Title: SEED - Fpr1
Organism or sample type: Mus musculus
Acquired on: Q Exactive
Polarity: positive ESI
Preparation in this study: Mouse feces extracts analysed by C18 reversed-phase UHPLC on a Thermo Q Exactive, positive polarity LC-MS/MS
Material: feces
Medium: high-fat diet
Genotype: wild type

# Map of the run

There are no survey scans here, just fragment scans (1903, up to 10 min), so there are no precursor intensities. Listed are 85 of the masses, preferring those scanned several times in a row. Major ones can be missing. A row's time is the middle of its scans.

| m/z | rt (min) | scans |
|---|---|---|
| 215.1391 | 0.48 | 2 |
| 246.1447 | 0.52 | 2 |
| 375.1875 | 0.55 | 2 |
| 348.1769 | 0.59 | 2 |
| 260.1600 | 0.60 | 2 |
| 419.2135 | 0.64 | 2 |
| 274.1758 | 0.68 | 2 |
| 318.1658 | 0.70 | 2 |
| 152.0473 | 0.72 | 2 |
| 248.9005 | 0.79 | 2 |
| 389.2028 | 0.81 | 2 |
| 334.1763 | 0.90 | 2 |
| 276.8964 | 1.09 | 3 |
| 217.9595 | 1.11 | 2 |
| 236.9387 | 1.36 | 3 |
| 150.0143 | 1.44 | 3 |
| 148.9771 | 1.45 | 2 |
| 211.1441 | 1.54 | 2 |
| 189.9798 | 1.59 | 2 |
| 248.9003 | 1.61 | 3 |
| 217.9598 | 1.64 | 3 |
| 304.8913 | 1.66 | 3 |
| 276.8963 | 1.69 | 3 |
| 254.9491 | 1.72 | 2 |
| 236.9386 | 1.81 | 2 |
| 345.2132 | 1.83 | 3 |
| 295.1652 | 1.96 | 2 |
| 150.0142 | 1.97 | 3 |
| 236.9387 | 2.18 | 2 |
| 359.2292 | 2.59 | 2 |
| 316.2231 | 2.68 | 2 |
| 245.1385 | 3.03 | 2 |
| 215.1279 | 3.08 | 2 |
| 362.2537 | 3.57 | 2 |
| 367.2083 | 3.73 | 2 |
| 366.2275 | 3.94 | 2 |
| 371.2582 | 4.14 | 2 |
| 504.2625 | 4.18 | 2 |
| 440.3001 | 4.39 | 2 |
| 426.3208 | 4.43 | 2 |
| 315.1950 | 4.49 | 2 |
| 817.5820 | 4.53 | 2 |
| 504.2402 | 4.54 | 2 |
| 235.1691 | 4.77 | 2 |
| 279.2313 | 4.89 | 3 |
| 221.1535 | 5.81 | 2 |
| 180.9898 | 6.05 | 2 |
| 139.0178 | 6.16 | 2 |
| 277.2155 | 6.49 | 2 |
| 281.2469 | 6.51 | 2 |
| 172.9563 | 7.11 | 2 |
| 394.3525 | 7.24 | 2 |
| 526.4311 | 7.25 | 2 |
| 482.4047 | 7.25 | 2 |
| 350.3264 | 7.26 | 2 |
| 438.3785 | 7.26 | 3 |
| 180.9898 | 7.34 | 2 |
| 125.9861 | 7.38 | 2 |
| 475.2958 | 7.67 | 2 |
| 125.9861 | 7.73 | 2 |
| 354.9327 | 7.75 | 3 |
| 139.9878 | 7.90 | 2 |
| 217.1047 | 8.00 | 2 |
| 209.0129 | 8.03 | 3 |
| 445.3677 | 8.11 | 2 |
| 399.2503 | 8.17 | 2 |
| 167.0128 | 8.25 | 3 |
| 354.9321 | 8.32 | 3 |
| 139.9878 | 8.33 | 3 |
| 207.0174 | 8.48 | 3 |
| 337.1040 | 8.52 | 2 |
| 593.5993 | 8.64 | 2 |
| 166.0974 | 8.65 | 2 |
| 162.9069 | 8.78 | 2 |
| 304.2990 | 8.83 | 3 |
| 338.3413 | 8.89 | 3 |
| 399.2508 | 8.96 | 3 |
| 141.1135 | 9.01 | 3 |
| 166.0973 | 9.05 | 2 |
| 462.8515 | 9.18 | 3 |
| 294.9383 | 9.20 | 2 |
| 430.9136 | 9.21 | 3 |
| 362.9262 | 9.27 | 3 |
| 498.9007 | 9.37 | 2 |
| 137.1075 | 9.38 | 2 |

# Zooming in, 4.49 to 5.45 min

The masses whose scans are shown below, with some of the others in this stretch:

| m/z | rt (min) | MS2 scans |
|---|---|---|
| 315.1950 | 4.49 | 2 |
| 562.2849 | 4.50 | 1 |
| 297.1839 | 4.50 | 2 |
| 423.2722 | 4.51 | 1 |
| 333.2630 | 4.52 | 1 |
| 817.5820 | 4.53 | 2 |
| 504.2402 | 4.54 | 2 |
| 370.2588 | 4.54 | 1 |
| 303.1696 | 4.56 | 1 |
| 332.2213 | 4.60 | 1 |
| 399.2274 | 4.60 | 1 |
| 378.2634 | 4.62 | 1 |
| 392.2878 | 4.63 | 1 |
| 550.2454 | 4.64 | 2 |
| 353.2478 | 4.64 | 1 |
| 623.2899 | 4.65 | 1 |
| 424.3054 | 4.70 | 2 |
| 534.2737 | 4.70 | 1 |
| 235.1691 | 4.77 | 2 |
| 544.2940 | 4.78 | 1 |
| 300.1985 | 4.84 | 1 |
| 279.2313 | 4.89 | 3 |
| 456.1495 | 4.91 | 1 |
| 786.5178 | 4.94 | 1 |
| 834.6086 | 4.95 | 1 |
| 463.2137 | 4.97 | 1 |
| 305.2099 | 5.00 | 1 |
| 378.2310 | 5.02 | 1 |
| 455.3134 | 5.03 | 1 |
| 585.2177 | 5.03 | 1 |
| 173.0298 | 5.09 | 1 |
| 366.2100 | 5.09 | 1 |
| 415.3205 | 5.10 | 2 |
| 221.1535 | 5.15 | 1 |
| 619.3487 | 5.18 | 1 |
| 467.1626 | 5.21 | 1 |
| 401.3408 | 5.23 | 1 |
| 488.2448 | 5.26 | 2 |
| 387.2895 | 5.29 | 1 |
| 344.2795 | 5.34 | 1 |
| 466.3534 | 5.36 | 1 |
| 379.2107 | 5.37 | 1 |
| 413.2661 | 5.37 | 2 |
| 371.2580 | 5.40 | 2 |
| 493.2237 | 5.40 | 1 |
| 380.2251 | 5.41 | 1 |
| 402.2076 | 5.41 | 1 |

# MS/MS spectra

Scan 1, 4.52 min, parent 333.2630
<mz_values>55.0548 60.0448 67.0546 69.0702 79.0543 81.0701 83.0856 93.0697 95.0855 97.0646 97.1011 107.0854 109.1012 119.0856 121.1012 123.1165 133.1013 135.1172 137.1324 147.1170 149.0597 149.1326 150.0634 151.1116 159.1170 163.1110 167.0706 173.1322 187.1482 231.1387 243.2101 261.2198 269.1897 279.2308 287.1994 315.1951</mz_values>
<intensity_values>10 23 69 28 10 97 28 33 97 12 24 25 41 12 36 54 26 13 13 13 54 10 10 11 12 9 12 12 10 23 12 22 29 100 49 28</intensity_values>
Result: Assigned product ions: 279.2308 C18H31O2+, 123.1165 C9H15+, 109.1012 C8H13+, 95.0855 C7H11+, 81.0701 C6H9+, 67.0546 C5H7+. C18H37O5+; most likely C18H36O5 as [M+H]+. No structure assigned. Confidence 0.95. Class: Fatty Acyls.

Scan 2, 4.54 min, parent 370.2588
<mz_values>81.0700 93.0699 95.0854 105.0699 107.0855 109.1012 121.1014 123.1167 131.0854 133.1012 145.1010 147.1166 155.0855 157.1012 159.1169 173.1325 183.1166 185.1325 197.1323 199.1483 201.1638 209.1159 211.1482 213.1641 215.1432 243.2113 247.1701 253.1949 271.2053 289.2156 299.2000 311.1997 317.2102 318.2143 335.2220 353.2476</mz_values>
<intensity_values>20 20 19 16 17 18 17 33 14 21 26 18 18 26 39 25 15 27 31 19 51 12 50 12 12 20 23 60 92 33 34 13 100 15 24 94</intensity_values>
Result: Assigned product ions: 317.2102 C20H29O3+, 299.2000 C20H27O2+, 271.2053 C19H27O+, 253.1949 C19H25+, 201.1638 C15H21+, 159.1169 C12H15+. C20H36NO5+; most likely C20H32O5 as [M+NH4]+. No structure assigned. Confidence 0.90.

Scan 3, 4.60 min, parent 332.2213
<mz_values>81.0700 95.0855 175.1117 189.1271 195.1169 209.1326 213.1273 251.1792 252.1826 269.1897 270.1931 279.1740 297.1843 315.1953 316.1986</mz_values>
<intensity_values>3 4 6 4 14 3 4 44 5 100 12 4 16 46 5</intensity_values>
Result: Fragments: 315.1953 C20H27O3+, 297.1843 C20H25O2+, 269.1897 C19H25O+, 251.1792 C19H23+. C20H30NO3+; most likely C20H26O3 as [M+NH4]+. No structure assigned. Confidence 0.93.

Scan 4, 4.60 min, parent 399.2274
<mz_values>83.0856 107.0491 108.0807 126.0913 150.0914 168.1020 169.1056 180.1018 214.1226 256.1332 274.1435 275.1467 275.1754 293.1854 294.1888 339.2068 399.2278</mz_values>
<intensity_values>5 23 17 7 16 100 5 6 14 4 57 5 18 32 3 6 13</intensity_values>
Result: Fragments: 293.1854 C16H25N2O3+, 275.1754 C16H23N2O2+, 274.1435 C16H20NO3+, 168.1020 C9H14NO2+, 108.0807 C7H10N+, 107.0491 C7H7O+. C23H31N2O4+; most likely C23H30N2O4 as [M+H]+. No structure assigned. Confidence 0.84.

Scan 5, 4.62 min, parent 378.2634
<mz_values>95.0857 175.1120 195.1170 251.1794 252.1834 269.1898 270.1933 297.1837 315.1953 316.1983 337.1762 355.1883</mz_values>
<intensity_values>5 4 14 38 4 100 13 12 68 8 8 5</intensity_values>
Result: Fragment formulas: 315.1953 C20H27O3+, 269.1898 C19H25O+. Composition C22H36NO4+; not identified further. Confidence 0.99. Class: Prenol lipids.

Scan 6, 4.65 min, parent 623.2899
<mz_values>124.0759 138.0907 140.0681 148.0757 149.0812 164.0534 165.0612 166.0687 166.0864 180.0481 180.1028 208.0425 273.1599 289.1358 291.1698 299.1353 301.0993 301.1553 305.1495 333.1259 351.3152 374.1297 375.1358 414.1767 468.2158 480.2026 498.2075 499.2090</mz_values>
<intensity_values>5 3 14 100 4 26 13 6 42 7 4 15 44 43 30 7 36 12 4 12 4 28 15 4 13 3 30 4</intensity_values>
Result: Assigned product ions: 291.1698 C16H23N2O3+, 273.1599 C16H21N2O2+, 166.0864 C9H12NO2+, 148.0757 C9H10NO+. Tentative composition C33H43N4O6S+. Confidence 0.66.

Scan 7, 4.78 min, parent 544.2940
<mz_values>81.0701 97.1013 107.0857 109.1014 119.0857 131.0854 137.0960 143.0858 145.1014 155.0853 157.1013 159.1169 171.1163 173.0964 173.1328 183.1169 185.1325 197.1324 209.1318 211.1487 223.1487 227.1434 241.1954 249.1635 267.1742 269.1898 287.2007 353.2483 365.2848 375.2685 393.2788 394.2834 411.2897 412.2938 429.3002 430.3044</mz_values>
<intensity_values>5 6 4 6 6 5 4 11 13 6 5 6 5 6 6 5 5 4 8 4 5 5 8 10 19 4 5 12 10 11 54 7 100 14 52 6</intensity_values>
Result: Fragment formulas: 353.2483 C24H33O2+, 267.1742 C19H23O+, 145.1014 C11H13+. C27H46NO8S+; most likely C27H42O8S as [M+NH4]+. No structure assigned.

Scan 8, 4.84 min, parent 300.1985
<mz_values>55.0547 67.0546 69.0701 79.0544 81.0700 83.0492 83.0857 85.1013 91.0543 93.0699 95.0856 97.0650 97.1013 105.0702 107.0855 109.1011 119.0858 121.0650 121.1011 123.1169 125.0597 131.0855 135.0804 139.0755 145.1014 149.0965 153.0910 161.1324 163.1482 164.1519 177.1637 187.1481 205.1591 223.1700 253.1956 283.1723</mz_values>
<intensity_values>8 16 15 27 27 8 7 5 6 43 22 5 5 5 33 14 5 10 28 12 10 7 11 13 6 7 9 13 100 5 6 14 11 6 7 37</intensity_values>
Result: Fragment formulas: 283.1723 C16H27O2S+, 163.1482 C12H19+, 107.0855 C8H11+, 93.0699 C7H9+. Composition C16H30NO2S+; not identified further. Confidence 0.93.

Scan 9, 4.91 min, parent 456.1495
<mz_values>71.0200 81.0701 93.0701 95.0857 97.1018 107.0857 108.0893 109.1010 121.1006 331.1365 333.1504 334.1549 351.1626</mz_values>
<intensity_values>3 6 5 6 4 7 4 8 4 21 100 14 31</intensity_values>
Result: Low-mass fragments fit 109.1010 C8H13+, 107.0857 C8H11+, 95.0857 C7H11+, 81.0701 C6H9+.

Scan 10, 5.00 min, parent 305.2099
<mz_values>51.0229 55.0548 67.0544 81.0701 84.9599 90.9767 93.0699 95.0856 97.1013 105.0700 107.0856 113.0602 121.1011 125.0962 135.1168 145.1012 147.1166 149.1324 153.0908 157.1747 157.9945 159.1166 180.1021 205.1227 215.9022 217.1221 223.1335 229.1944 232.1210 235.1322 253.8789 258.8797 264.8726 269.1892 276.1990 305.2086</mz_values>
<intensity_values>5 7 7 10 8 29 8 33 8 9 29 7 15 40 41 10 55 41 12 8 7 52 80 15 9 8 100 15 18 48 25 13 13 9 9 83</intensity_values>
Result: Low-mass fragments fit 159.1166 C12H15+, 149.1324 C11H17+, 147.1166 C11H15+, 135.1168 C10H15+, 125.0962 C8H13O+.

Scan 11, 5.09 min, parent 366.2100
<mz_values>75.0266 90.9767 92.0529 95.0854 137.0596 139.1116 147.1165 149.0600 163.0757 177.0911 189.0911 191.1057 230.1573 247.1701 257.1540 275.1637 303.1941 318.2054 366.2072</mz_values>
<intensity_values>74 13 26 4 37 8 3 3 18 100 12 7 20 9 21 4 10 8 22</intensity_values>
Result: Assigned ions: 177.0911 C11H13O2+, 137.0596 C8H9O2+, 92.0529 C3H10NS+, 75.0266 C3H7S+. C20H32NO3S+; most likely C20H31NO3S as [M+H]+. No structure assigned. Confidence 0.98.
Candidates for C20H31NO3S [M+H]+, with the chance of each: CSCCNC(=O)C(C)CCCC1(C)CCc2cc(O)cc(C)c2O1 (in silico) (0.16); none of these (0.84)

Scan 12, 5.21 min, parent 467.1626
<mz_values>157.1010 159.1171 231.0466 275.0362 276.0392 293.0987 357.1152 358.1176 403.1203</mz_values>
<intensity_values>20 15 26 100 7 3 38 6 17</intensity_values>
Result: Low-mass fragments fit 159.1171 C12H15+, 157.1010 C12H13+.

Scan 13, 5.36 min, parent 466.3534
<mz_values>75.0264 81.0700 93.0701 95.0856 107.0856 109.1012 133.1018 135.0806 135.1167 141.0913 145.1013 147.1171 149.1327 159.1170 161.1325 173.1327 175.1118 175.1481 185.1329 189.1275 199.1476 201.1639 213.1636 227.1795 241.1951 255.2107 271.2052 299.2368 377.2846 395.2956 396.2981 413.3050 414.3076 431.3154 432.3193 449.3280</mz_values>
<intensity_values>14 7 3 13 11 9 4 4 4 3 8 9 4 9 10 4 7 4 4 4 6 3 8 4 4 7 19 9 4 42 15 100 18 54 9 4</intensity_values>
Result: Fragments: 431.3154 C27H43O4+, 413.3050 C27H41O3+, 395.2956 C27H39O2+, 95.0856 C7H11+. Level 3: related to the [M+NH4]+ ion of ChenoDeoxyCholic acid, CC(CCC(=O)O)C1CCC2C3C(O)CC4CC(O)CCC4(C)C3CCC12C, with +C3H4O (+56.0262 Da). So [M+NH4]+ of C27H44O5. The link is tentative.

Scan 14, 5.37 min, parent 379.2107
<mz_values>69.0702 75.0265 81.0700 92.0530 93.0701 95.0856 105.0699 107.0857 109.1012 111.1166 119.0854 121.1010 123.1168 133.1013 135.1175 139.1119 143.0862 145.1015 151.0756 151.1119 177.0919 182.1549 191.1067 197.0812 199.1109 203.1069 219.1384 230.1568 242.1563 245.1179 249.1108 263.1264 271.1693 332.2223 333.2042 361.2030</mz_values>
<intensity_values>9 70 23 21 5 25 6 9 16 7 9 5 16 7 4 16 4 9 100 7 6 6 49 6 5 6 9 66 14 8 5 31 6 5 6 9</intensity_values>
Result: Low-mass fragments fit 151.0756 C9H11O2+, 139.1119 C9H15O+, 123.1168 C9H15+, 95.0856 C7H11+, 81.0700 C6H9+.

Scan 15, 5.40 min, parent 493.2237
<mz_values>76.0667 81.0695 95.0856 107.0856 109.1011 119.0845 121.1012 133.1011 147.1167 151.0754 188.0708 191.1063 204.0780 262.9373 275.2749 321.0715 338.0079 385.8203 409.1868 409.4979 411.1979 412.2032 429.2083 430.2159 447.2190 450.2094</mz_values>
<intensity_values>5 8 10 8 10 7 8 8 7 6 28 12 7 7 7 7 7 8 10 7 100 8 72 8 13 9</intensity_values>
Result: Losses from the precursor: CH2O2 to 447.2190, CH2O2 + H2O to 429.2083. Low-mass fragments fit 133.1011 C10H13+, 121.1012 C9H13+, 109.1011 C8H13+, 107.0856 C8H11+, 95.0856 C7H11+.

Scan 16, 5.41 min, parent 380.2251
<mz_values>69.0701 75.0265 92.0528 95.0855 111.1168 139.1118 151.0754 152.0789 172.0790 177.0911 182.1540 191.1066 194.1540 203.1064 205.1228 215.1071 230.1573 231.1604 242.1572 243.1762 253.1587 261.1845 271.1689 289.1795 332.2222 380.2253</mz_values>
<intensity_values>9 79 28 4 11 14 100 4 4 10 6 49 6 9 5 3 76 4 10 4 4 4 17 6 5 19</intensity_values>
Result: Assigned ions: 151.0754 C9H11O2+, 75.0265 C3H7S+. C21H34NO3S+; most likely C21H33NO3S as [M+H]+. No structure assigned. Confidence 0.99. Class: Benzopyrans.
Candidates for C21H33NO3S [M+H]+, with the chance of each: CSCCNC(=O)C(C)CCCC1(C)CCc2cc(O)c(C)c(C)c2O1 (in silico) (0.21); none of these (0.79)

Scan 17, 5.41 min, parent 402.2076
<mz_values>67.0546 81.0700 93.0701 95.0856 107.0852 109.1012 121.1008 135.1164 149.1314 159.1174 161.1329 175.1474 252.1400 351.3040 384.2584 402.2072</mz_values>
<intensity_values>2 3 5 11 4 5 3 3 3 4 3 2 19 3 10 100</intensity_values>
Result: Elutes with scan 16, and the two masses fit one molecule, C21H33NO3S, as [M+H]+ there and [M+Na]+ here. So this ion is probably C21H33NNaO3S+.

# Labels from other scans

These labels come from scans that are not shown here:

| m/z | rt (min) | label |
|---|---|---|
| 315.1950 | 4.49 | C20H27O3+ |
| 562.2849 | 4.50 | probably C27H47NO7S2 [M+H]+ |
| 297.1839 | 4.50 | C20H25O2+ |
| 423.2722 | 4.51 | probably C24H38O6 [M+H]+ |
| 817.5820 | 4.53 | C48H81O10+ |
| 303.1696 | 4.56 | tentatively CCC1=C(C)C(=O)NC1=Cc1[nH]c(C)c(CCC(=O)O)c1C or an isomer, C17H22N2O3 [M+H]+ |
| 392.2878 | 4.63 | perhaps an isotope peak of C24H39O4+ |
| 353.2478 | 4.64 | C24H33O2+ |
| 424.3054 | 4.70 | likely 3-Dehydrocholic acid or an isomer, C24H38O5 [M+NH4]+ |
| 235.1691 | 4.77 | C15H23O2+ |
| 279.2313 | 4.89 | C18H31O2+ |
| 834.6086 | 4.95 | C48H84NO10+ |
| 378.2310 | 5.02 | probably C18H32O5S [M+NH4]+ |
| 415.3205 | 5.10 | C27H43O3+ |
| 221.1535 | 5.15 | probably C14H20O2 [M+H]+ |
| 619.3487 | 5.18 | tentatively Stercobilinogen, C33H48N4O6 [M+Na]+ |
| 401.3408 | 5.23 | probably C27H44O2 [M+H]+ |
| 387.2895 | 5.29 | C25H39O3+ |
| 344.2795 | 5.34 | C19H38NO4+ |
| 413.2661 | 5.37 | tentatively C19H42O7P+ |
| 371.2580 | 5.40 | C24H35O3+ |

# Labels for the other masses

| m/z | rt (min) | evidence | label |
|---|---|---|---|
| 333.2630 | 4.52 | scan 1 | probably C18H36O5 [M+H]+ |
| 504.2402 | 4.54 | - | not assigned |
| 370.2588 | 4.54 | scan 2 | probably C20H32O5 [M+NH4]+ |
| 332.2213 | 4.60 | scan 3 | probably C20H26O3 [M+NH4]+ |
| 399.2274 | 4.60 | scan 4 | probably C23H30N2O4 [M+H]+ |
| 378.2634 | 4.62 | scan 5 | C22H36NO4+ |
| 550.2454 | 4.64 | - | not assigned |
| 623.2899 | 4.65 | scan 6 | tentatively C33H43N4O6S+ |
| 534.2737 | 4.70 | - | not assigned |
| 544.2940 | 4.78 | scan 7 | probably C27H42O8S [M+NH4]+ |
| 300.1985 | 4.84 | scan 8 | C16H30NO2S+ |
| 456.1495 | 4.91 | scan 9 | not assigned |
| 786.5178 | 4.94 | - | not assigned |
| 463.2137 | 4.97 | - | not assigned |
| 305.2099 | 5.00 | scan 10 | not assigned |
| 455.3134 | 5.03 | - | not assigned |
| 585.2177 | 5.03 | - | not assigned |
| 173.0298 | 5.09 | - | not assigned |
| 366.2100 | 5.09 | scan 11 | probably C20H31NO3S [M+H]+ |
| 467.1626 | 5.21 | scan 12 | not assigned |
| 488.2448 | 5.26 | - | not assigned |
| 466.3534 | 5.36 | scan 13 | probably C27H44O5 [M+NH4]+ |
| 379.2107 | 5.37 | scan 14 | not assigned |
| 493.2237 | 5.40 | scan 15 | not assigned |
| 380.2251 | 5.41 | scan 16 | probably C21H33NO3S [M+H]+ |
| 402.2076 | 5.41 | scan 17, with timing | probably [M+Na]+ of the molecule that gives 380.2251 (C21H33NO3S) |

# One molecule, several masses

- At 5.41 min, 2 masses probably come from one molecule, C21H33NO3S: 380.2251 [M+H]+ and 402.2076 [M+Na]+.